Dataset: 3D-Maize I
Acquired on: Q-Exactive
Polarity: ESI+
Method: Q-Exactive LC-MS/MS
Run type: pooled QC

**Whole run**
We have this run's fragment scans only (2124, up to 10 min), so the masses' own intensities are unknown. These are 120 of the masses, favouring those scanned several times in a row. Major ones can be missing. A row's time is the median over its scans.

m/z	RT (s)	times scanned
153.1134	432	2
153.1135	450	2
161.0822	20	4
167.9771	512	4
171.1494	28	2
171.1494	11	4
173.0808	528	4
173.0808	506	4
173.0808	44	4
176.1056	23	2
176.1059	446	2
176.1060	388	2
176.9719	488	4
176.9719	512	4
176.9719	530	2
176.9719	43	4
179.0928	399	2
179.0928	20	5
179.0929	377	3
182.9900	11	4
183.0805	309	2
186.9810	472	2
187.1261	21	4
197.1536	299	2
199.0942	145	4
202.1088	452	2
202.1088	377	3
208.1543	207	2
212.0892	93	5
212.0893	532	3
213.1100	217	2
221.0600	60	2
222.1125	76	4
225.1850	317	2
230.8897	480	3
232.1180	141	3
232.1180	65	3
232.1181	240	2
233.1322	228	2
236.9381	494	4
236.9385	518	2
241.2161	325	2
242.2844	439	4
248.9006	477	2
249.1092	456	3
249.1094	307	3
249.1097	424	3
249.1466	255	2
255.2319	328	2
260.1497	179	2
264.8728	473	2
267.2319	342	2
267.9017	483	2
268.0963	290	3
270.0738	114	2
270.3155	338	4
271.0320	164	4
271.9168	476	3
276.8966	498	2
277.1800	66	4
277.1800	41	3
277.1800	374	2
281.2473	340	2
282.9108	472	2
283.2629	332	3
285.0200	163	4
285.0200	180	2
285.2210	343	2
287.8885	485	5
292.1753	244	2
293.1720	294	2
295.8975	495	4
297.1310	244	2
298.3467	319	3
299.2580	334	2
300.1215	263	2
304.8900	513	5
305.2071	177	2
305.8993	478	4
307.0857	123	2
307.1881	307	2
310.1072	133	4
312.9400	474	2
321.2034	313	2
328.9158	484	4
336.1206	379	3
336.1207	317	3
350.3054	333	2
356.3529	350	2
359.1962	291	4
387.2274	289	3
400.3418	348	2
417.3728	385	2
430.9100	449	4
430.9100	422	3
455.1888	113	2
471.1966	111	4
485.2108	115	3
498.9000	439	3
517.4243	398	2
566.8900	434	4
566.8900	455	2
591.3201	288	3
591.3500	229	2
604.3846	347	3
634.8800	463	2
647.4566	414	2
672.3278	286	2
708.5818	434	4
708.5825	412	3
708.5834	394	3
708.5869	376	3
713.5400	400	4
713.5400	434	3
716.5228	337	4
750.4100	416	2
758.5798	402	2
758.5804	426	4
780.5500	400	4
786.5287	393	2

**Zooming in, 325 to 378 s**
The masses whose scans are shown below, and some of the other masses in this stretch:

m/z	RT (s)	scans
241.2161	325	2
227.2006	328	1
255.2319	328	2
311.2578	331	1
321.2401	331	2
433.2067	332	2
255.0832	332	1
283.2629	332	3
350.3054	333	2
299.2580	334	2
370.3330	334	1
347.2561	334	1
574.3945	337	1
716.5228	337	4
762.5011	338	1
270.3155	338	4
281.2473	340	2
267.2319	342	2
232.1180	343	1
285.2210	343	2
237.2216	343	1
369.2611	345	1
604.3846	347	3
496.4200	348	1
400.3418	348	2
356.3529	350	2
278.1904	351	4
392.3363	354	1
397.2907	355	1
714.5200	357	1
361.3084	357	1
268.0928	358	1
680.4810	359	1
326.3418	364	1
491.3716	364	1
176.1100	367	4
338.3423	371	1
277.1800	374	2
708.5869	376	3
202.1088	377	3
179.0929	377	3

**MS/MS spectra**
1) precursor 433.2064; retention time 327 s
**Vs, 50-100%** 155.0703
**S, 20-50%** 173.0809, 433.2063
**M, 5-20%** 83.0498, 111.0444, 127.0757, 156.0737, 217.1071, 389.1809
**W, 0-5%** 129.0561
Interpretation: Tentatively 1,4,7,14,17,20-hexaoxacyclohexacosane-8,13,21,26-tetrone, O=C1CCCCC(=O)OCCOCCOC(=O)CCCCC(=O)OCCOCCO1 (C20H32O10, [M+H]+).
Candidates for C20H32O10 [M+H]+, with the chance of each: 1,4,7,14,17,20-hexaoxacyclohexacosane-8,13,21,26-tetrone, O=C1CCCCC(=O)OCCOCCOC(=O)CCCCC(=O)OCCOCCO1: 67% | none of these: 33%
Peak formulas, by exact mass: 433.2063: C20H33O10+ precursor | 389.1809: C18H29O9+ | 217.1071: C10H17O5+ | 173.0809: C8H13O4+ | 155.0703: C8H11O3+ | 127.0757: C7H11O2+ | 111.0444: C6H7O2+ | 83.0498: C5H7O+

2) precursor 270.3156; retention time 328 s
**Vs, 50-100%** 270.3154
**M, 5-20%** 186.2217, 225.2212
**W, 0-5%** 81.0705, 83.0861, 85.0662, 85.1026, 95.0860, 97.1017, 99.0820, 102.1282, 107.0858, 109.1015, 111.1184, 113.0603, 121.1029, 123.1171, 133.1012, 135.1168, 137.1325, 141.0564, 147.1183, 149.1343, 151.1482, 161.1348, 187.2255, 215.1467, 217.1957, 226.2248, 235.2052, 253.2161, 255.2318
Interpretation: Ion formula C18H40N+; adduct and structure open.

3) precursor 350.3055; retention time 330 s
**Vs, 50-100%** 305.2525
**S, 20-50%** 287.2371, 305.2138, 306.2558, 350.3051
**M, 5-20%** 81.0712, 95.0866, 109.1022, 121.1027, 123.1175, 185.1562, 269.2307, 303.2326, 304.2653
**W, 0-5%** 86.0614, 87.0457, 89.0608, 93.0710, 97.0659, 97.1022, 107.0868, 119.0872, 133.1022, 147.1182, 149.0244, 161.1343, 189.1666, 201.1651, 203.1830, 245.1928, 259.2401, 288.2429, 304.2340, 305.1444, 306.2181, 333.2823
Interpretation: C22H40NO2+; most likely C22H36O2 as [M+NH4]+. No structure assigned.

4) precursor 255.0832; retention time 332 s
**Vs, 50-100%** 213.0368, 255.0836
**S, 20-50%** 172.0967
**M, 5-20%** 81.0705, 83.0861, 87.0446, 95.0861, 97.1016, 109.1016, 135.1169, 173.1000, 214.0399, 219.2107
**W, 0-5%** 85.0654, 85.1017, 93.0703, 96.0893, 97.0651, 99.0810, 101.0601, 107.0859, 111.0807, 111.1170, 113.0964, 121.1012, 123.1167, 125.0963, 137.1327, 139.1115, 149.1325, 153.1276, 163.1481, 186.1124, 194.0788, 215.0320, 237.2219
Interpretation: Precursor loses C3H6 to 213.0368. Low-mass fragments fit 97.1016 C7H13+, 95.0861 C7H11+, 87.0446 C4H7O2+, 83.0861 C6H11+, 81.0705 C6H9+.

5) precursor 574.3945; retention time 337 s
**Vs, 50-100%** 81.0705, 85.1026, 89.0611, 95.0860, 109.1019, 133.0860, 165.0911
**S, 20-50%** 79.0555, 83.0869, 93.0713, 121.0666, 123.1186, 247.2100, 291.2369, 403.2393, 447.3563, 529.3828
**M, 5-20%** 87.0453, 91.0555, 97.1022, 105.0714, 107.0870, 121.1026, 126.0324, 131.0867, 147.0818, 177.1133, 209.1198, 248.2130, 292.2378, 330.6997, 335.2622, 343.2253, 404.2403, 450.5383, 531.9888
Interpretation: Ion formula probably C30H56NO9+. This scan alone may not settle the call.
Peak formulas, by exact mass: 209.1198: C15H15N+• | 177.1133: C8H17O4+ | 165.0911: C10H13O2+ | 147.0818: C10H11O+ | 133.0860: C6H13O3+ | 131.0867: C10H11+ | 121.1026: C9H13+ | 109.1019: C8H13+ | 97.1022: C7H13+ | 95.0860: C7H11+ | 91.0555: C7H7+ | 87.0453: C4H7O2+ | 81.0705: C6H9+ | 79.0555: C6H7+

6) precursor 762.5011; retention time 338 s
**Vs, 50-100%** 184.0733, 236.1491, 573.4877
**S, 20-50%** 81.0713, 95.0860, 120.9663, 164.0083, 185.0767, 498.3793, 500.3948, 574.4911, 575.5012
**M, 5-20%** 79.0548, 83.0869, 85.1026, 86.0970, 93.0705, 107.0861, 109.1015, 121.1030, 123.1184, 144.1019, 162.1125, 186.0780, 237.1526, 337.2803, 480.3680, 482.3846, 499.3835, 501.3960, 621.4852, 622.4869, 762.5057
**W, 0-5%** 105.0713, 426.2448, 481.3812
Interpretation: Ion formula probably C41H74NNaO8P+. This ion alone may not settle the call.
Peak formulas, by exact mass: 762.5057: C41H74NNaO8P+ precursor | 621.4852: C39H66NaO4+ | 575.5012: C35H68NaO4+ | 236.1491: C10H22NO5+ | 164.0083: C2H8NNaO4P+ | 162.1125: C7H16NO3+ | 144.1019: C7H14NO2+ | 109.1015: C8H13+ | 107.0861: C8H11+ | 95.0860: C7H11+ | 93.0705: C7H9+ | 86.0970: C5H12N+ | 79.0548: C6H7+

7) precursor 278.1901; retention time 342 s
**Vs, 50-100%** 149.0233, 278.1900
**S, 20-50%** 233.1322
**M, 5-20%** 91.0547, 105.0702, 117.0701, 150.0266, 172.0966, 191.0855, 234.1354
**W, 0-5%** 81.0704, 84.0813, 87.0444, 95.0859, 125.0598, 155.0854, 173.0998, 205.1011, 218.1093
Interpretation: Ion formula C20H24N+; adduct and structure open.

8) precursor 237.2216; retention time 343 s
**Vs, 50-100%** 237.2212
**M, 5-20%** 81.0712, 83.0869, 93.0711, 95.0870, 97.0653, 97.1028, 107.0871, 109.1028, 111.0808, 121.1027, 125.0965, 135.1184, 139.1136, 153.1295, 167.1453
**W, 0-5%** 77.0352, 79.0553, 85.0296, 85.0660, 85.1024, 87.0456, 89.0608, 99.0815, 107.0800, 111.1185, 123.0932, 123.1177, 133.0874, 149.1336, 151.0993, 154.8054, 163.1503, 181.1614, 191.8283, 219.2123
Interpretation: Ion formula C16H29O+; adduct and structure open. This scan alone may not settle the call.

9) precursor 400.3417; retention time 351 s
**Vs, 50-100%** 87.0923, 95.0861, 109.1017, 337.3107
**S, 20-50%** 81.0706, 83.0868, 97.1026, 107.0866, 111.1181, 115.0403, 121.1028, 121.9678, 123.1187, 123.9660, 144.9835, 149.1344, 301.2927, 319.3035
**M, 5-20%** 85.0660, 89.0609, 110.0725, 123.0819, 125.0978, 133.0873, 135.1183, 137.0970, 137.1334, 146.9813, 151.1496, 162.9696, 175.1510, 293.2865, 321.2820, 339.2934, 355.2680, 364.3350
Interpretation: C23H46NO4+; most likely C23H42O4 as [M+NH4]+. No structure assigned.
Peak formulas, by exact mass: 337.3107: C22H41O2+ | 151.1496: C11H19+ | 137.1334: C10H17+ | 137.0970: C9H13O+ | 135.1183: C10H15+ | 115.0403: C5H7O3+ | 111.1181: C8H15+ | 109.1017: C8H13+ | 107.0866: C8H11+ | 95.0861: C7H11+ | 85.0660: C5H9O+ | 83.0868: C6H11+ | 81.0706: C6H9+

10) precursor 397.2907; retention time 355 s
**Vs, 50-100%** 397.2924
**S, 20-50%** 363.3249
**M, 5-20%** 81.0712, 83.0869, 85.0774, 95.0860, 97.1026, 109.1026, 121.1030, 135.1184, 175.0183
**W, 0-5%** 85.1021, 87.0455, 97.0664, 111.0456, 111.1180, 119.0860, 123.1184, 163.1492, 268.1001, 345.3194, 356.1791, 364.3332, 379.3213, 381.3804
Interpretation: Low-mass fragments fit 163.1492 C12H19+, 119.0860 C9H11+, 111.1180 C8H15+, 95.0860 C7H11+, 85.1021 C6H13+.

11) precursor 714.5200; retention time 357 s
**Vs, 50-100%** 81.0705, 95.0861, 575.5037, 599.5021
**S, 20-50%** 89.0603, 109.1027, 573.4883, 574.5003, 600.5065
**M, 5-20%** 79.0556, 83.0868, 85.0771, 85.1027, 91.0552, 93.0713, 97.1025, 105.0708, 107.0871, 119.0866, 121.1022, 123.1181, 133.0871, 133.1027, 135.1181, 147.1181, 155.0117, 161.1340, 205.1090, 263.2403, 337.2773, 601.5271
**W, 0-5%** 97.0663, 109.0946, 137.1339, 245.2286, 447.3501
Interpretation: Low-mass fragments fit 133.0871 C6H13O3+, 121.1022 C9H13+, 119.0866 C9H11+, 105.0708 C8H9+, 95.0861 C7H11+, 91.0552 C7H7+, 89.0603 C4H9O2+, 81.0705 C6H9+.

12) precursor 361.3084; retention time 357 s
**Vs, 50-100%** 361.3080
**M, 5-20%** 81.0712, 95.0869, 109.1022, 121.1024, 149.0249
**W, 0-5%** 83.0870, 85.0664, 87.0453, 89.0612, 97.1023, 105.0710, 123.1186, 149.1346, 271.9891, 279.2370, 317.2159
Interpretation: Ion formula C22H42NaO2+; adduct and structure open. This ion alone may not settle the call.

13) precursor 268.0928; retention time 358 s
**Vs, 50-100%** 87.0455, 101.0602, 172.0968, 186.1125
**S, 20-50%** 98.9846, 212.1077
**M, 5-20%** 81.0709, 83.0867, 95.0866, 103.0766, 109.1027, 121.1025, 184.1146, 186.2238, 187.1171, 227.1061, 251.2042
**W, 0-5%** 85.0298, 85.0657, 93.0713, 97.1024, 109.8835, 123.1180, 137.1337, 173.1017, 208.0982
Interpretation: Low-mass fragments fit 101.0602 C5H9O2+, 81.0709 C6H9+.

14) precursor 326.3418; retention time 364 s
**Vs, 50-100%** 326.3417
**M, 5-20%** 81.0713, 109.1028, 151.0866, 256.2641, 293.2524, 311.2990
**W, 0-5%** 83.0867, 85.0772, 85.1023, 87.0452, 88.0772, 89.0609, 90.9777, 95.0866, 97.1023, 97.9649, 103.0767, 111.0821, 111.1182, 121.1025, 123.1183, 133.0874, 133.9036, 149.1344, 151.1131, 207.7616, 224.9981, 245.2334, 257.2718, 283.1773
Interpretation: Ion formula probably C21H44NO+.

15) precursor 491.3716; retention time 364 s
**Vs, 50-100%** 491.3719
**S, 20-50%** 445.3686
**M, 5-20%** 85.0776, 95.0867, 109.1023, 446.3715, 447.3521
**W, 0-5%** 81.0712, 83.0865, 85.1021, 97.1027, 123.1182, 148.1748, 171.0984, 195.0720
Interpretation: Precursor loses CH2O2 to 445.3686. Low-mass fragments fit 109.1023 C8H13+, 85.1021 C6H13+, 83.0865 C6H11+.

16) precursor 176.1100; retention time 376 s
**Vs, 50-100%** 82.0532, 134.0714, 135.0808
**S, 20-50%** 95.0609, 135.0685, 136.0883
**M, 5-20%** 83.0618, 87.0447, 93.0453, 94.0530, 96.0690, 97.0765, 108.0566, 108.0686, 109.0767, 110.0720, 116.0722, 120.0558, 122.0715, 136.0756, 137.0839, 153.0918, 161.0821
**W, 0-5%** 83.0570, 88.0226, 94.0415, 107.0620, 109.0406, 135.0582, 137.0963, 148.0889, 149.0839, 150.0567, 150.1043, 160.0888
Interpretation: Not annotated.

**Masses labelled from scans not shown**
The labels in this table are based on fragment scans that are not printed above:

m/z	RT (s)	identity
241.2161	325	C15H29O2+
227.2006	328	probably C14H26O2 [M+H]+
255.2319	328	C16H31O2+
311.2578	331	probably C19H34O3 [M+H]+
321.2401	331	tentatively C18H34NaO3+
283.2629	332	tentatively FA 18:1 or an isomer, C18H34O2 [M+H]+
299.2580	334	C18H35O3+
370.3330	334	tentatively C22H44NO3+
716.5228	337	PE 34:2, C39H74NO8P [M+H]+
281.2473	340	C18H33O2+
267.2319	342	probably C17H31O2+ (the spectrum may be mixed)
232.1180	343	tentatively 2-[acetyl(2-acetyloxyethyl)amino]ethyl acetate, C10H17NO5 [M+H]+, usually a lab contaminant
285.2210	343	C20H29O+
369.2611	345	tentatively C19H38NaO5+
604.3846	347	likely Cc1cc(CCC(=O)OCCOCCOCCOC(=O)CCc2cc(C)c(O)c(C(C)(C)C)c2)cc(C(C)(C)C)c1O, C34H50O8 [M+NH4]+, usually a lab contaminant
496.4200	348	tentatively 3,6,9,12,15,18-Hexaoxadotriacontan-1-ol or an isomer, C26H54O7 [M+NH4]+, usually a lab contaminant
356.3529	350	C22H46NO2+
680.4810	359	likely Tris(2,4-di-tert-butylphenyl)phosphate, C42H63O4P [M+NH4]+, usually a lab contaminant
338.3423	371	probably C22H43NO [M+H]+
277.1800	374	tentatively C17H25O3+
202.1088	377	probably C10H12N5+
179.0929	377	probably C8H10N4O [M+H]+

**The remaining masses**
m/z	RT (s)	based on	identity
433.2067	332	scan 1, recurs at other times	tentatively 1,4,7,14,17,20-hexaoxacyclohexacosane-8,13,21,26-tetrone, C20H32O10 [M+H]+, usually a lab contaminant (perhaps background, or a peak's tail)
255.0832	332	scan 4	unassigned
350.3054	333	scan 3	probably C22H36O2 [M+NH4]+
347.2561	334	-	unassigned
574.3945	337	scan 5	tentatively C30H56NO9+
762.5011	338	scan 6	tentatively C41H74NNaO8P+
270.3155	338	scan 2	probably C18H40N+
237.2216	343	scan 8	probably C16H29O+
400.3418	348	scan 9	probably C23H42O4 [M+NH4]+
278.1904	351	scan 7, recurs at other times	probably C20H24N+ (perhaps background, or a peak's tail)
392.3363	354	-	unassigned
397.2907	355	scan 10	unassigned
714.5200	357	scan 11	unassigned
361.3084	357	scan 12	probably C22H42NaO2+
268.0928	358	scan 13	unassigned
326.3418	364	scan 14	tentatively C21H44NO+
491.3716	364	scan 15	unassigned
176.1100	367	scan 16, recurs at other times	unassigned (perhaps background, or a peak's tail)
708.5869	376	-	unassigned